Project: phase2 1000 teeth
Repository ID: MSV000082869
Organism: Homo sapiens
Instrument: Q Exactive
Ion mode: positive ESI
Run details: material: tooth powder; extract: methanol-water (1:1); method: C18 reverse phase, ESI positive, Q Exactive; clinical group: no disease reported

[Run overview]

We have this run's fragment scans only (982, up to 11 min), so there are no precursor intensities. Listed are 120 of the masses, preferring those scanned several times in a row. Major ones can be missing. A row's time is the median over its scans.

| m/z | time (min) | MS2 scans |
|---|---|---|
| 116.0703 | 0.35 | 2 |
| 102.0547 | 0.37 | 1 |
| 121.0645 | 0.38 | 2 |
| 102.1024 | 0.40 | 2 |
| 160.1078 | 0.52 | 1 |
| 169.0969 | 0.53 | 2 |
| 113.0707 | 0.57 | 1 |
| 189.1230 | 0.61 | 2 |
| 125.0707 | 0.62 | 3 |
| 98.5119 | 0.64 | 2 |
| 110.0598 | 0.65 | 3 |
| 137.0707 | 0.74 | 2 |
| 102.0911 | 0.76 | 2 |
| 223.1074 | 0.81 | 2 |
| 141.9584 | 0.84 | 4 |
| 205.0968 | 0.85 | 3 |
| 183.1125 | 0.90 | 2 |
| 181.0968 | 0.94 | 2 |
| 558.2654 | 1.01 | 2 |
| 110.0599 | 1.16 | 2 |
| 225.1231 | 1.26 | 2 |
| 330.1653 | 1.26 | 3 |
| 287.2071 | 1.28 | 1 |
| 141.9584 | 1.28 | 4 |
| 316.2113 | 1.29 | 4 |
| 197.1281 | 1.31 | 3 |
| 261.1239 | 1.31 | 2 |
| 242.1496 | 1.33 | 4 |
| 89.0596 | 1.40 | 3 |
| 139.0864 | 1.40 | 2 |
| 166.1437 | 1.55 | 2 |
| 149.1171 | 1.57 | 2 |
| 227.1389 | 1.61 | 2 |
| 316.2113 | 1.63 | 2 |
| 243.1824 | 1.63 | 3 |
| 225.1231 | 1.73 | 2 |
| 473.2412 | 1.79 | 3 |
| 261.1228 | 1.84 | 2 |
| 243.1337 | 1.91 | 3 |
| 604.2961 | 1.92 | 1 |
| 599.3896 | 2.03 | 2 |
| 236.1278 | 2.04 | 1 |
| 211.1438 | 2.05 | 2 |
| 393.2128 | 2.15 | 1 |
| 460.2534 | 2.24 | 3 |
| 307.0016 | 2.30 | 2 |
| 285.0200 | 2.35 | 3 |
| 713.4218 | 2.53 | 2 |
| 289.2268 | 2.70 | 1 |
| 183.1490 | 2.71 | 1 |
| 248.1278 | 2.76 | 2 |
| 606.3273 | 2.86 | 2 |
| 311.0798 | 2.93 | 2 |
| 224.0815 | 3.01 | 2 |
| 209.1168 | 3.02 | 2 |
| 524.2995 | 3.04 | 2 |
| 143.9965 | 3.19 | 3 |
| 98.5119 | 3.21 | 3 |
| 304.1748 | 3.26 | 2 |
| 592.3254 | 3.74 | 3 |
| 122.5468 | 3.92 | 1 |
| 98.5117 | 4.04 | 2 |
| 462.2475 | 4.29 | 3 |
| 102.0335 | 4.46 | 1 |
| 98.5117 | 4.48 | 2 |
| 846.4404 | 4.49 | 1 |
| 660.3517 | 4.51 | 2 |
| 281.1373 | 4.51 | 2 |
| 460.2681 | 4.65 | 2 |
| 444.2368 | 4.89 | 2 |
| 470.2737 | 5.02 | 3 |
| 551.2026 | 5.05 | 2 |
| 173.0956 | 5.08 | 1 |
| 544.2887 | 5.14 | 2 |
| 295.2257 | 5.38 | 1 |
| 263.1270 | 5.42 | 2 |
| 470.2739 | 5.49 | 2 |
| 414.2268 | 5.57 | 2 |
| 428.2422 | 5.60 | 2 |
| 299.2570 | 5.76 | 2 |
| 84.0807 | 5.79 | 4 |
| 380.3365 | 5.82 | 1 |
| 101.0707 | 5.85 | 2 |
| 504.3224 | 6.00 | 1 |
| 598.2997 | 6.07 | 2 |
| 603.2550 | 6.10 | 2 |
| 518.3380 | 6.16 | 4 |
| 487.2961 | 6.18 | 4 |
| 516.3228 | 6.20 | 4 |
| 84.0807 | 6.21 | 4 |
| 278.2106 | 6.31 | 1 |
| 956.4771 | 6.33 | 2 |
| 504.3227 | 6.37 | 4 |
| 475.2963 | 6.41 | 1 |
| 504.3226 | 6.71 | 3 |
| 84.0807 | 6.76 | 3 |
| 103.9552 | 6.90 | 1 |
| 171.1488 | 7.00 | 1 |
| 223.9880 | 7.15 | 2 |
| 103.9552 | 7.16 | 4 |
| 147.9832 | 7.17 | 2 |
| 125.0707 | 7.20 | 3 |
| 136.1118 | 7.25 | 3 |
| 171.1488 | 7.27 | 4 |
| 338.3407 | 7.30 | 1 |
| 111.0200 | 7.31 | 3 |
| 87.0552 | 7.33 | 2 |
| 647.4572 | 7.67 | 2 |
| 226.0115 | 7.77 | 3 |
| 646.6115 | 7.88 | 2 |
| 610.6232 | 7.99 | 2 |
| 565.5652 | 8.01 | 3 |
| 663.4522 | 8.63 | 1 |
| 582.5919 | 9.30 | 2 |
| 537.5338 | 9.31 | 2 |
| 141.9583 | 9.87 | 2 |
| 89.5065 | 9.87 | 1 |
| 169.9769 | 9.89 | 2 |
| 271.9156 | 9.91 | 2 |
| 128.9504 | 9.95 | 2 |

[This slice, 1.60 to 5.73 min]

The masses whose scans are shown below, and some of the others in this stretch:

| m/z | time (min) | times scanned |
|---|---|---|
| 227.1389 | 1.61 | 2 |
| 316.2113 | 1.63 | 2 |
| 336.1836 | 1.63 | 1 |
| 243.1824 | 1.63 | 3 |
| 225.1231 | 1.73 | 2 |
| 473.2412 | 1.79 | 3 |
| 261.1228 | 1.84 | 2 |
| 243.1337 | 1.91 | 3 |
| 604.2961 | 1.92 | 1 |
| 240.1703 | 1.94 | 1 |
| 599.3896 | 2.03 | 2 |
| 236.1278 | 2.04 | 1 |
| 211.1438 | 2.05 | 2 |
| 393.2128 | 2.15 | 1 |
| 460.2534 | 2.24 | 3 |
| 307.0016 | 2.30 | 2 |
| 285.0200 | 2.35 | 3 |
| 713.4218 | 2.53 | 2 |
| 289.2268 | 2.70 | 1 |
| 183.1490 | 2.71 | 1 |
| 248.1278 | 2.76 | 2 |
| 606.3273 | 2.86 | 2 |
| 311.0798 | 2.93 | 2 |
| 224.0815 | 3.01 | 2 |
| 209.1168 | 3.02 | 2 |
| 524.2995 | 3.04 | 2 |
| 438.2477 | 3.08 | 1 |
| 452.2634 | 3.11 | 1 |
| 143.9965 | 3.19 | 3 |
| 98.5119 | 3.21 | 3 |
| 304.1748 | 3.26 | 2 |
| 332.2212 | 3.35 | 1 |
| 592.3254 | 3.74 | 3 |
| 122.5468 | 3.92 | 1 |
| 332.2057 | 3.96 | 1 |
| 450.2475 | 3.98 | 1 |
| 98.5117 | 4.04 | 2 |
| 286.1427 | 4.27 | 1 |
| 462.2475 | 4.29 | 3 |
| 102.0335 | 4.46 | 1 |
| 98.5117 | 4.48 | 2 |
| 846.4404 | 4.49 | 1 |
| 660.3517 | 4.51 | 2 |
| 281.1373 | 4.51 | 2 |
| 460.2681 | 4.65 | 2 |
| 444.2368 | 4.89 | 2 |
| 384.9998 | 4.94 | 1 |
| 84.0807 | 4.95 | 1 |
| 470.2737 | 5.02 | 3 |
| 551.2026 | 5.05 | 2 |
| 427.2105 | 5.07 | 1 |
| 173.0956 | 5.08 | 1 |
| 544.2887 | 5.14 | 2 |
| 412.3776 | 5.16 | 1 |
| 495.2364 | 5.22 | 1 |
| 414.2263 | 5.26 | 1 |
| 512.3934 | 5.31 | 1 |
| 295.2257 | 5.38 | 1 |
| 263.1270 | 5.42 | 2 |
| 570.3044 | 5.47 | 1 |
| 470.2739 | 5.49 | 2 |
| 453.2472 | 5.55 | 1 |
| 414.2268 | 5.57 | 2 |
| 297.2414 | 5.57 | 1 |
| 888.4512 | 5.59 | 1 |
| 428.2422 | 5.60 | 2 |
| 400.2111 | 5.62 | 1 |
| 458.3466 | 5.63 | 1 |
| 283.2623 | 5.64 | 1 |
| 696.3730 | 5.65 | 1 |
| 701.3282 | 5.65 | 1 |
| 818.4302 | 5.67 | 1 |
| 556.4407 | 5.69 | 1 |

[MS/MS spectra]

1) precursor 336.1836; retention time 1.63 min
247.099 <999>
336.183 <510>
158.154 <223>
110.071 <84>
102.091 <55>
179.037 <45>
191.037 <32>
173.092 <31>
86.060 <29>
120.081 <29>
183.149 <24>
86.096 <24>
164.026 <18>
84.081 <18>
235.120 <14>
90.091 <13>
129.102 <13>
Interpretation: Hydroxychloroquine, C18H26ClN3O, [M+H]+, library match (level 2). SMILES CCN(CCO)CCCC(C)Nc1ccnc2cc(Cl)ccc12.
Assigned peaks: 86.096 = C5H12N+ | 90.091 = C4H12NO+ (piece *N(CC)CCO) | 102.091 = C5H12NO+ (piece *CN(CC)CCO) | 158.154 = C9H20NO+ (piece *C(C)CCCN(CC)CCO) | 164.026 = C9H7ClN+ (piece *c1ccnc2cc(Cl)ccc12) | 179.037 = C9H8ClN2+ (piece *Nc1ccnc2cc(Cl)ccc12) | 191.037 = C10H8ClN2+ | 247.099 = C14H16ClN2+ (piece *CCCC(C)Nc1ccnc2cc(Cl)ccc12) | 336.183 = C18H27ClN3O+ (precursor)

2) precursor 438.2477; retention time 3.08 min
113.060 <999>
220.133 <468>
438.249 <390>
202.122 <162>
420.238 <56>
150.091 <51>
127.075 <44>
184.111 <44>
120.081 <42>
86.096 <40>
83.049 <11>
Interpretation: Ion formula probably C23H36NO7+.
Candidates for C23H35NO7 [M+H]+, with the chance of each: CCCC(=O)NCC(OC(=O)CCC(C)OC1OC(C)C(O)CC1O)c1ccccc1: 0.20 | C=C(C)C(=O)OCCOCCOCCOCCOC(=O)c1ccc(NCCCC)cc1: 0.07 | Punctaporonin J, C=C1CC(OC(C)=O)C2(O)C(CC2(C)C)C(CO)=CC(O)C1NC(=O)C=C(C)CCO: 0.04 | none of these: 0.69
Assigned peaks: 86.096 = C5H12N+ | 113.060 = C6H9O2+ | 120.081 = C8H10N+ | 127.075 = C7H11O2+ | 150.091 = C9H12NO+ | 184.111 = C13H14N+ | 202.122 = C13H16NO+ | 220.133 = C13H18NO2+ | 420.238 = C23H34NO6+ loss of H2O | 438.249 = C23H36NO7+ (precursor)

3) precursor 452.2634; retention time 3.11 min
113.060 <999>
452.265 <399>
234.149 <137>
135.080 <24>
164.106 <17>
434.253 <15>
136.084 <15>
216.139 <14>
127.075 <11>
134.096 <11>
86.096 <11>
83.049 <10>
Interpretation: Ion formula probably C24H38NO7+.
Candidates for C24H34O7 [M+NH4]+, with the chance of each: C=C(C)C(=O)OCCOCCOC(COCC)CC(=C)C(=O)OCCc1ccccc1: 0.12 | none of these: 0.88
Assigned peaks: 113.060 = C6H9O2+ | 234.149 = C14H20NO2+ | 452.265 = C24H38NO7+ (precursor)

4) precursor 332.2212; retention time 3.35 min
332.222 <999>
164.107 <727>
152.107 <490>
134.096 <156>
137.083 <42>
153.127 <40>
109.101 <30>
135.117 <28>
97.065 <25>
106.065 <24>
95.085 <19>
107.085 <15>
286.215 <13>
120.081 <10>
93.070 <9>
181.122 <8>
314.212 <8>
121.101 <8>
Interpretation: Composition C20H30NO3+; not identified further.
Assigned peaks: 109.101 = C8H13+ | 134.096 = C9H12N+ | 152.107 = C9H14NO+ | 153.127 = C10H17O+ | 164.107 = C10H14NO+ | 332.222 = C20H30NO3+ (precursor)

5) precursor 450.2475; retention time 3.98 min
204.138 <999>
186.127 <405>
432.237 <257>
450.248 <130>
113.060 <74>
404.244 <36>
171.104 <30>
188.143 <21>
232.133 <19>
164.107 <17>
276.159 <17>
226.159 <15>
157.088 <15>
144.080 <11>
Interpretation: Composition C24H36NO7+; not identified further.
Assigned peaks: 113.060 = C6H9O2+ | 186.127 = C13H16N+ | 204.138 = C13H18NO+ | 432.237 = C24H34NO6+ loss of H2O | 450.248 = C24H36NO7+ (precursor)

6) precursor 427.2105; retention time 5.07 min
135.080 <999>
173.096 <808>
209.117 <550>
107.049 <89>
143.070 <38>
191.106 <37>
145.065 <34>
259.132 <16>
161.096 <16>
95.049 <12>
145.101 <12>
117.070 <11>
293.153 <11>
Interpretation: Composition C25H31O6+; not identified further.
Assigned peaks: 107.049 = C7H7O+ | 135.080 = C9H11O+ | 173.096 = C12H13O+ | 209.117 = C12H17O3+

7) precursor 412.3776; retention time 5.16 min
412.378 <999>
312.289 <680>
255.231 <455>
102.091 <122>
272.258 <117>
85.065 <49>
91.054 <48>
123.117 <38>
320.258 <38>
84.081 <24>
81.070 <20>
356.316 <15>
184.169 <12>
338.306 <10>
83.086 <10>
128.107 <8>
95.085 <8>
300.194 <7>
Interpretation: Likely formula C25H49NO3 ([M+H]+, ion C25H50NO3+).
Candidates for C25H49NO3 [M+H]+, with the chance of each: CCCCCCCCCCCCCC(=O)OCCN1C(C)(C)CC(O)CC1(C)C (in silico): 0.18 | none of these: 0.82
Assigned peaks: 85.065 = C5H9O+ | 91.054 = C7H7+ | 102.091 = C5H12NO+ | 123.117 = C9H15+ | 255.231 = C16H31O2+ | 272.258 = C16H34NO2+ | 312.289 = C19H38NO2+ | 412.378 = C25H50NO3+ (precursor)

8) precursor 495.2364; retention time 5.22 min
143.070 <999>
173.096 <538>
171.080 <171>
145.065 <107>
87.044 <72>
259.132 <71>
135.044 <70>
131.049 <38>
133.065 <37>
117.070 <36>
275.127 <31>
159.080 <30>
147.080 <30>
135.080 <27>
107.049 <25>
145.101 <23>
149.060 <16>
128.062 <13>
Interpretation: Composition C29H35O7+; not identified further.
Assigned peaks: 87.044 = C4H7O2+ | 135.044 = C8H7O2+ | 143.070 = C7H11O3+ | 145.065 = C10H9O+ | 171.080 = C12H11O+ | 173.096 = C12H13O+ | 259.132 = C16H19O3+

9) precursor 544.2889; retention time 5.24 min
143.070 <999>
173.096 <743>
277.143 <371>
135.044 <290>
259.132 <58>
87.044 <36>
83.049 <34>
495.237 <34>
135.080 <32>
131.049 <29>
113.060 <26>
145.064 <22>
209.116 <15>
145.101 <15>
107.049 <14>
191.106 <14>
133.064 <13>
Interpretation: Likely formula C30H38O8 ([M+NH4]+, ion C30H42NO8+). Class: Benzene and substituted derivatives.
Candidates for C30H38O8 [M+NH4]+, with the chance of each: C=C(C)C(=O)OCC(O)COc1ccc(C(C)(C)c2ccc(OCC(COC(=O)C(=C)C)OC)cc2)cc1 (in silico): 0.09 | C=C(C)C(=O)OCC(O)COc1ccc(C(C)(C)c2ccc(OCC(COC)OC(=O)C(=C)C)cc2)cc1 (in silico): 0.06 | C=C(C)C(=O)OCC(O)COc1ccc(C(C)(C)c2ccc(OCC(O)COC(=O)C(=C)C)cc2C)cc1: 0.05 | none of these: 0.80
Assigned peaks: 135.044 = C8H7O2+ | 143.070 = C7H11O3+ | 173.096 = C12H13O+ | 259.132 = C16H19O3+ | 277.143 = C16H21O4+

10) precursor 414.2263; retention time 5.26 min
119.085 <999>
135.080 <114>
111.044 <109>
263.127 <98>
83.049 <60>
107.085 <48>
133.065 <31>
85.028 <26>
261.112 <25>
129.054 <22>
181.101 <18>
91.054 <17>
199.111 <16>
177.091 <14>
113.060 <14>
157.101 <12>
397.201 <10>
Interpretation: Composition C24H32NO5+; not identified further.
Assigned peaks: 83.049 = C5H7O+ | 107.085 = C8H11+ | 111.044 = C6H7O2+ | 119.085 = C9H11+ | 135.080 = C9H11O+ | 263.127 = C15H19O4+

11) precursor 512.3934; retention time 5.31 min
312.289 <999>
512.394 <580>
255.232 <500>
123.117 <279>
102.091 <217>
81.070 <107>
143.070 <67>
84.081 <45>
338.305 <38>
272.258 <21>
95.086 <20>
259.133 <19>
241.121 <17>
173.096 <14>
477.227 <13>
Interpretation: Ion formula probably C29H54NO6+.
Assigned peaks: 81.070 = C6H9+ | 84.081 = C5H10N+ | 102.091 = C5H12NO+ | 123.117 = C9H15+ | 143.070 = C7H11O3+ | 255.232 = C16H31O2+ | 312.289 = C19H38NO2+ | 512.394 = C29H54NO6+ (precursor)

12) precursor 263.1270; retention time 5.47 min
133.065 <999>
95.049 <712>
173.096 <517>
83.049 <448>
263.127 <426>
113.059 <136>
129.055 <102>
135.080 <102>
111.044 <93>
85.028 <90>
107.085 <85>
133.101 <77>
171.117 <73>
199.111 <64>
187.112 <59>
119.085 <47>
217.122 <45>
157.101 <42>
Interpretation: Composition C15H19O4+; not identified further.
Assigned peaks: 83.049 = C5H7O+ | 85.028 = C4H5O2+ | 95.049 = C6H7O+ | 107.085 = C8H11+ | 111.044 = C6H7O2+ | 113.059 = C6H9O2+ | 119.085 = C9H11+ | 129.055 = C6H9O3+ | 133.065 = C9H9O+ | 133.101 = C10H13+ | 135.080 = C9H11O+ | 157.101 = C12H13+ | 171.117 = C13H15+ loss of C2H4O4 | 173.096 = C12H13O+ loss of C3H6O3 | 187.112 = C13H15O+ loss of C2H4O3 | 199.111 = C14H15O+ loss of CH2O2 + H2O | 217.122 = C14H17O2+ loss of CH2O2 | 263.127 = C15H19O4+ (precursor)

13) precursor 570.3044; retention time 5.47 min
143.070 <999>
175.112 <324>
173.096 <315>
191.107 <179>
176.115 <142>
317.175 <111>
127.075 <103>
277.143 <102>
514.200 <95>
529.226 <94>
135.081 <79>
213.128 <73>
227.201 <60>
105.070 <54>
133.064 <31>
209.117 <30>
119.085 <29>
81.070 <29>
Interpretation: Likely formula C32H40O8 ([M+NH4]+, ion C32H44NO8+). Class: Benzene and substituted derivatives.
Assigned peaks: 105.070 = C8H9+ | 127.075 = C7H11O2+ | 135.081 = C9H11O+ | 143.070 = C7H11O3+ | 173.096 = C12H13O+ | 175.112 = C12H15O+ | 191.107 = C12H15O2+ | 213.128 = C15H17O+ | 227.201 = C14H27O2+ | 277.143 = C16H21O4+ | 317.175 = C19H25O4+

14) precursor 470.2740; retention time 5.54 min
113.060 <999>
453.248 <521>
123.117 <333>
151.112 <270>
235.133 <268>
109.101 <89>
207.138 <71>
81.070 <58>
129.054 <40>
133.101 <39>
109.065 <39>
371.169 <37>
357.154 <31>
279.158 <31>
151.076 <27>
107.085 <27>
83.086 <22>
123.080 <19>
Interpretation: Likely formula C24H36O8 ([M+NH4]+, ion C24H40NO8+).
Assigned peaks: 81.070 = C6H9+ | 109.101 = C8H13+ | 113.060 = C6H9O2+ | 123.117 = C9H15+ | 129.054 = C6H9O3+ | 151.112 = C10H15O+ | 207.138 = C13H19O2+ | 235.133 = C14H19O3+ | 453.248 = C24H37O8+ loss of NH3

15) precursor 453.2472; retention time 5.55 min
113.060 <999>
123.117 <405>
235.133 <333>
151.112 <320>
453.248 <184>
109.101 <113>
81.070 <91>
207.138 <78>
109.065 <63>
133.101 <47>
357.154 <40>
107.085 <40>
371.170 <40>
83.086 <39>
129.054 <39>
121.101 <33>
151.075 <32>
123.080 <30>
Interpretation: Elutes with scan 14, and together they fit one molecule, C24H36O8, as [M+NH4]+ there and [M+H]+ here. So this ion is probably C24H37O8+.
Assigned peaks: 81.070 = C6H9+ | 107.085 = C8H11+ | 109.065 = C7H9O+ | 109.101 = C8H13+ | 113.060 = C6H9O2+ | 123.117 = C9H15+ | 133.101 = C10H13+ | 151.112 = C10H15O+ | 207.138 = C13H19O2+ | 235.133 = C14H19O3+ | 357.154 = C17H25O8+ loss of C7H12 | 371.170 = C18H27O8+ loss of C6H10 | 453.248 = C24H37O8+ (precursor)

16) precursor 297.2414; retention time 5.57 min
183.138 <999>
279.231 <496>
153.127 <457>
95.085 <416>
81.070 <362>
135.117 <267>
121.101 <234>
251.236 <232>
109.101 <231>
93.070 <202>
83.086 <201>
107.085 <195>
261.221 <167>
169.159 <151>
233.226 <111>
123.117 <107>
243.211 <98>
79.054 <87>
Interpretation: Likely formula C18H32O3 ([M+H]+, ion C18H33O3+).
Assigned peaks: 79.054 = C6H7+ | 81.070 = C6H9+ | 83.086 = C6H11+ | 93.070 = C7H9+ | 95.085 = C7H11+ | 107.085 = C8H11+ | 109.101 = C8H13+ | 121.101 = C9H13+ | 123.117 = C9H15+ | 135.117 = C10H15+ | 153.127 = C10H17O+ | 169.159 = C11H21O+ | 183.138 = C11H19O2+ | 233.226 = C17H29+ loss of CH2O2 + H2O | 243.211 = C18H27+ loss of 3 H2O | 251.236 = C17H31O+ loss of CH2O2 | 261.221 = C18H29O+ loss of 2 H2O | 279.231 = C18H31O2+ loss of H2O

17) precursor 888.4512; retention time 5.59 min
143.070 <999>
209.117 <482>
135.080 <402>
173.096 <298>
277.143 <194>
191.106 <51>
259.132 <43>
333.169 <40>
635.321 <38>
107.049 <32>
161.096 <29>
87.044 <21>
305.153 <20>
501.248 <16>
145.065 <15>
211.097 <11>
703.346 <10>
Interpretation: Likely formula C50H62O13 ([M+NH4]+, ion C50H66NO13+). Class: Benzene and substituted derivatives.
Candidates for C50H62O13 [M+NH4]+, with the chance of each: C=C(C)C(=O)OCC(O)COc1ccc(C(C)(C)c2ccc(OCC(O)COCC(O)COc3ccc(C(C)(C)c4ccc(OCC(O)COC(=O)C(=C)C)cc4)cc3)cc2)cc1 (in silico): 0.16 | CC=CC(=O)OCC(O)COc1ccc(C(C)(C)c2ccc(OCC(O)COCC(O)COc3ccc(C(C)(C)c4ccc(OCC(O)COC(=O)C=CC)cc4)cc3)cc2)cc1 (in silico): 0.05 | none of these: 0.79
Assigned peaks: 135.080 = C9H11O+ | 143.070 = C7H11O3+ | 173.096 = C12H13O+ | 191.106 = C12H15O2+ | 209.117 = C12H17O3+ | 259.132 = C16H19O3+ | 277.143 = C16H21O4+

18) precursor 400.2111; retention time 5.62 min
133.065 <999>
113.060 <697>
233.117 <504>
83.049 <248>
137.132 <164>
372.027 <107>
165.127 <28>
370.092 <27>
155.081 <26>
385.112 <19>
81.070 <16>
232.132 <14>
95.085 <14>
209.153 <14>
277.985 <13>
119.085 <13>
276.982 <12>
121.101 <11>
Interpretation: Likely formula C23H26O5 ([M+NH4]+, ion C23H30NO5+).
Assigned peaks: 83.049 = C5H7O+ | 113.060 = C6H9O2+ | 133.065 = C9H9O+ | 137.132 = C10H17+ | 233.117 = C14H17O3+

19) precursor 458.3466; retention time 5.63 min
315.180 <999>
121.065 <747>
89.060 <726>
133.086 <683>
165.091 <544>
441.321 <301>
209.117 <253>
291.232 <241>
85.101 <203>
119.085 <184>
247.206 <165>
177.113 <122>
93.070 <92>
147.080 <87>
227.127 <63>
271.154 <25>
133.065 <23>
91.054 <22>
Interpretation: Likely formula C25H44O6 ([M+NH4]+, ion C25H48NO6+). Class: Benzene and substituted derivatives.
Candidates for C25H44O6 [M+NH4]+, with the chance of each: CCCCCCC(C)(C)c1ccc(OCCOCCOCCOCCOCCO)cc1: 0.28 | CCCCCCCCCc1ccc(OCCOCCOCCOCCOCCO)cc1: 0.14 | none of these: 0.58
Assigned peaks: 85.101 = C6H13+ | 93.070 = C7H9+ | 119.085 = C9H11+ | 121.065 = C8H9O+ | 147.080 = C10H11O+ | 165.091 = C10H13O2+ | 209.117 = C12H17O3+ | 227.127 = C12H19O4+ | 247.206 = C17H27O+ | 315.180 = C16H27O6+ | 441.321 = C25H45O6+ loss of NH3

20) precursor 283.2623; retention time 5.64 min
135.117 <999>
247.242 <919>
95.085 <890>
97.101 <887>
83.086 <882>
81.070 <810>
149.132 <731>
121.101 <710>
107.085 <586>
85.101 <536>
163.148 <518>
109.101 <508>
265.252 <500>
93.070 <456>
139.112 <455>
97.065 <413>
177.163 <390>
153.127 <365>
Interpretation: Composition C18H35O2+; not identified further.
Assigned peaks: 81.070 = C6H9+ | 83.086 = C6H11+ | 85.101 = C6H13+ | 93.070 = C7H9+ | 95.085 = C7H11+ | 97.065 = C6H9O+ | 97.101 = C7H13+ | 107.085 = C8H11+ | 109.101 = C8H13+ | 121.101 = C9H13+ | 135.117 = C10H15+ | 139.112 = C9H15O+ | 149.132 = C11H17+ | 153.127 = C10H17O+ | 247.242 = C18H31+ loss of 2 H2O | 265.252 = C18H33O+ loss of H2O

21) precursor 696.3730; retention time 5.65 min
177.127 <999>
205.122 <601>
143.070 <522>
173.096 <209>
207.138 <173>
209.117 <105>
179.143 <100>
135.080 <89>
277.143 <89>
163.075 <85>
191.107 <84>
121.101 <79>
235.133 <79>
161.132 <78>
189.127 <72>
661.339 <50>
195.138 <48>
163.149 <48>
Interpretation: Likely formula C39H50O10 ([M+NH4]+, ion C39H54NO10+).
Assigned peaks: 121.101 = C9H13+ | 135.080 = C9H11O+ | 143.070 = C7H11O3+ | 161.132 = C12H17+ | 163.075 = C10H11O2+ | 163.149 = C12H19+ | 173.096 = C12H13O+ | 177.127 = C12H17O+ | 179.143 = C12H19O+ | 189.127 = C13H17O+ | 191.107 = C12H15O2+ | 195.138 = C12H19O2+ | 205.122 = C13H17O2+ | 207.138 = C13H19O2+ | 209.117 = C12H17O3+ | 235.133 = C14H19O3+ | 277.143 = C16H21O4+ | 661.339 = C39H49O9+ loss of H2O + NH3

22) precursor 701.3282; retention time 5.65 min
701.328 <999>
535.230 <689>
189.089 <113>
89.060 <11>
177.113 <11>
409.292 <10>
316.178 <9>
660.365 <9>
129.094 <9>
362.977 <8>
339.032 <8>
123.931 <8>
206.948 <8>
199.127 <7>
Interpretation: Elutes with scan 21, and together they fit one molecule, C39H50O10, as [M+NH4]+ there and [M+Na]+ here. So this ion is probably C39H50NaO10+.
Assigned peaks: 189.089 = C10H14NaO2+ | 701.328 = C39H50NaO10+ (precursor)

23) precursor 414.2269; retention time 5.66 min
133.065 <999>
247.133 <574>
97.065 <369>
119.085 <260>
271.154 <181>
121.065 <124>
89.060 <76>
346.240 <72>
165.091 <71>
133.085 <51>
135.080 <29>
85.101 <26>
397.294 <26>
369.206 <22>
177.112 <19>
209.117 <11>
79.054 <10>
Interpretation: Composition C24H32NO5+; not identified further.
Assigned peaks: 97.065 = C6H9O+ | 119.085 = C9H11+ | 121.065 = C8H9O+ | 133.065 = C9H9O+ | 165.091 = C10H13O2+ | 247.133 = C15H19O3+ | 271.154 = C14H23O5+

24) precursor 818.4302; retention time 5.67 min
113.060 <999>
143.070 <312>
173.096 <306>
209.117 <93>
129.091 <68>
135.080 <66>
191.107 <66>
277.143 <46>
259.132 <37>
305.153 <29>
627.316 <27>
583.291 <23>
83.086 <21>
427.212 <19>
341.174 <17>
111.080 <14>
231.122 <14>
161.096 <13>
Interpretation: Likely formula C43H60O14 ([M+NH4]+, ion C43H64NO14+). Class: Benzene and substituted derivatives.
Assigned peaks: 113.060 = C6H9O2+ | 129.091 = C7H13O2+ | 135.080 = C9H11O+ | 143.070 = C7H11O3+ | 173.096 = C12H13O+ | 191.107 = C12H15O2+ | 209.117 = C12H17O3+ | 277.143 = C16H21O4+

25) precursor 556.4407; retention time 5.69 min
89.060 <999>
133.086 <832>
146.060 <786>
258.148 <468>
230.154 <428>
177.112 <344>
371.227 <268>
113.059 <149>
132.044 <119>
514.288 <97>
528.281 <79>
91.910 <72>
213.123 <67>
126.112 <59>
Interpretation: Composition C28H62NO9+; not identified further.
Assigned peaks: 89.060 = C4H9O2+ | 113.059 = C6H9O2+ | 133.086 = C6H13O3+ | 177.112 = C8H17O4+ | 230.154 = C15H20NO+ | 371.227 = C16H35O9+

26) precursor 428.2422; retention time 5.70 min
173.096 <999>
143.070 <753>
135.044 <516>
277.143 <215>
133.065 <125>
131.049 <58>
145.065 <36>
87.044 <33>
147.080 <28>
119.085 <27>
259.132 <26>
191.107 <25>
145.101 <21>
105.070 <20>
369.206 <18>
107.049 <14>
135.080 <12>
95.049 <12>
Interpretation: Ion formula probably C25H34NO5+.
Assigned peaks: 131.049 = C9H7O+ | 133.065 = C9H9O+ | 135.044 = C8H7O2+ | 143.070 = C7H11O3+ | 173.096 = C12H13O+ | 277.143 = C16H21O4+

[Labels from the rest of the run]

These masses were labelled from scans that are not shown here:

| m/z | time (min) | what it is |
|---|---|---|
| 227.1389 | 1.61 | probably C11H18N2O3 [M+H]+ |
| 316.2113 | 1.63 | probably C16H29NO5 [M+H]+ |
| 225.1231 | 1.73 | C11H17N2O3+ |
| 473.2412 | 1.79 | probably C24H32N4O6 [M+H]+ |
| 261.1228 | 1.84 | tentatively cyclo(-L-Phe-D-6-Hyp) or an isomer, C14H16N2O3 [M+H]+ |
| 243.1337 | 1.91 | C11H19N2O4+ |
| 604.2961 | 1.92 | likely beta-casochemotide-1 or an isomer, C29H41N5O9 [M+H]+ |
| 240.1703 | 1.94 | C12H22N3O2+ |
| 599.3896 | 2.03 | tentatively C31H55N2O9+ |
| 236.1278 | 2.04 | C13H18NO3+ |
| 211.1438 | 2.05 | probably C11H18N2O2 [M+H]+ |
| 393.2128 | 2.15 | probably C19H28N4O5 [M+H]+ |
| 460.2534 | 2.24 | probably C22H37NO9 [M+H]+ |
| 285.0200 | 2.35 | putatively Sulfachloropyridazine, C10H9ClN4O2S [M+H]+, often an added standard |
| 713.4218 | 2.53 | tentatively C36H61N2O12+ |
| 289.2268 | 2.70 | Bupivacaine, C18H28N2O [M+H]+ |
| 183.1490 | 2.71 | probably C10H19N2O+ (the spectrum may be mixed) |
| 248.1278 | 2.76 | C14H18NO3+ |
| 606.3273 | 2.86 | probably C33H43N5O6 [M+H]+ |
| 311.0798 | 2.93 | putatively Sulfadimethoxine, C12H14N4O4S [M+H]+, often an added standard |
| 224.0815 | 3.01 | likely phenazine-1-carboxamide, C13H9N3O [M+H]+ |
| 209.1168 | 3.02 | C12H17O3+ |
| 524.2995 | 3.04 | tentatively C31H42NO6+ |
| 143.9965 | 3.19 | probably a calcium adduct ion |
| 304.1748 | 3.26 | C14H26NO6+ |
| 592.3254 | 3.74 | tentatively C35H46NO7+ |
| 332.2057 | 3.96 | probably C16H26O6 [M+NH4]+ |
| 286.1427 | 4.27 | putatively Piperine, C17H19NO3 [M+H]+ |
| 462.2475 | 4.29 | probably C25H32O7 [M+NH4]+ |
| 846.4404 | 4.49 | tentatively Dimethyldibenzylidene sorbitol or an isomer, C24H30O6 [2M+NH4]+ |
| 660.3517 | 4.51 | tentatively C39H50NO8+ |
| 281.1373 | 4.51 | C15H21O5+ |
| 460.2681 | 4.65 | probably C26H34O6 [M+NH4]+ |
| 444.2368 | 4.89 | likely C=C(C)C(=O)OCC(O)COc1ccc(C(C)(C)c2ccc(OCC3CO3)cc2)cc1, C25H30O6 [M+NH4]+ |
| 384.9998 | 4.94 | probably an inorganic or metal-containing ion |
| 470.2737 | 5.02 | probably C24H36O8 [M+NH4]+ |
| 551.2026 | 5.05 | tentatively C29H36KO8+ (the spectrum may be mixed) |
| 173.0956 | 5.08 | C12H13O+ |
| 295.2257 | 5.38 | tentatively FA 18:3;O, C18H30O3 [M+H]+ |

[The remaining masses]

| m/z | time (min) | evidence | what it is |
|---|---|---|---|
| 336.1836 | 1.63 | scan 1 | putatively Hydroxychloroquine, C18H26ClN3O [M+H]+ |
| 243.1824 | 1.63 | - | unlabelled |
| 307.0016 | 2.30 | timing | probably [M+Na]+ of the molecule that gives 285.0200 (putatively Sulfachloropyridazine), often an added standard |
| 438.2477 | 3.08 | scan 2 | tentatively C23H36NO7+ |
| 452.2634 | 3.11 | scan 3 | tentatively C24H38NO7+ |
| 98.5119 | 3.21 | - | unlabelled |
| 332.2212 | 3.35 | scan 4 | C20H30NO3+ |
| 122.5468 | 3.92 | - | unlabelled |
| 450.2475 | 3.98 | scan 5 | C24H36NO7+ |
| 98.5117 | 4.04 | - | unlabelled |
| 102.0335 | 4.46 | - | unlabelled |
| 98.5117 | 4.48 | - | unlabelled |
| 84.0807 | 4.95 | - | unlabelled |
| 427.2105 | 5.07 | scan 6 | C25H31O6+ |
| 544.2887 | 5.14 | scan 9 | probably C30H38O8 [M+NH4]+ |
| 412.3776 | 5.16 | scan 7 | probably C25H49NO3 [M+H]+ |
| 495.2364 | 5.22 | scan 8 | C29H35O7+ |
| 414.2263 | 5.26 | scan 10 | C24H32NO5+ |
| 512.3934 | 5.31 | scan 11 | tentatively C29H54NO6+ |
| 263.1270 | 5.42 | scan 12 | C15H19O4+ |
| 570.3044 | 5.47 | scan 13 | probably C32H40O8 [M+NH4]+ |
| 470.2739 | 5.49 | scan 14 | probably C24H36O8 [M+NH4]+ |
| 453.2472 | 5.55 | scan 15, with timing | probably [M+H]+ of the molecule that gives 470.2739 (C24H36O8) |
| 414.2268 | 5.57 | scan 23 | C24H32NO5+ |
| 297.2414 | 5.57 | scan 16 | probably C18H32O3 [M+H]+ |
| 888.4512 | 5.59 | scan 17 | probably C50H62O13 [M+NH4]+ |
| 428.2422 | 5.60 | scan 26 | tentatively C25H34NO5+ |
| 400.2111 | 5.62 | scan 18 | probably C23H26O5 [M+NH4]+ |
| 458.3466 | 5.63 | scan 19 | probably C25H44O6 [M+NH4]+ |
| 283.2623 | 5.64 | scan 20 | C18H35O2+ |
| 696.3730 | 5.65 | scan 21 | probably C39H50O10 [M+NH4]+ |
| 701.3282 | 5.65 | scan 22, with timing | probably [M+Na]+ of the molecule that gives 696.3730 (C39H50O10) |
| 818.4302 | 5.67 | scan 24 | probably C43H60O14 [M+NH4]+ |
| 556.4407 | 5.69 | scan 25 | C28H62NO9+, in a PEG-type series, so probably a contaminant |

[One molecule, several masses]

- At 2.35 min, 2 masses probably come from one molecule, putatively Sulfachloropyridazine (C10H9ClN4O2S), often an added standard: 285.0200 [M+H]+ and 307.0016 [M+Na]+.
- At 5.49 min, 2 masses probably come from one molecule, C24H36O8: 470.2739 [M+NH4]+ and 453.2472 [M+H]+.
- At 5.65 min, 2 masses probably come from one molecule, C39H50O10: 696.3730 [M+NH4]+ and 701.3282 [M+Na]+.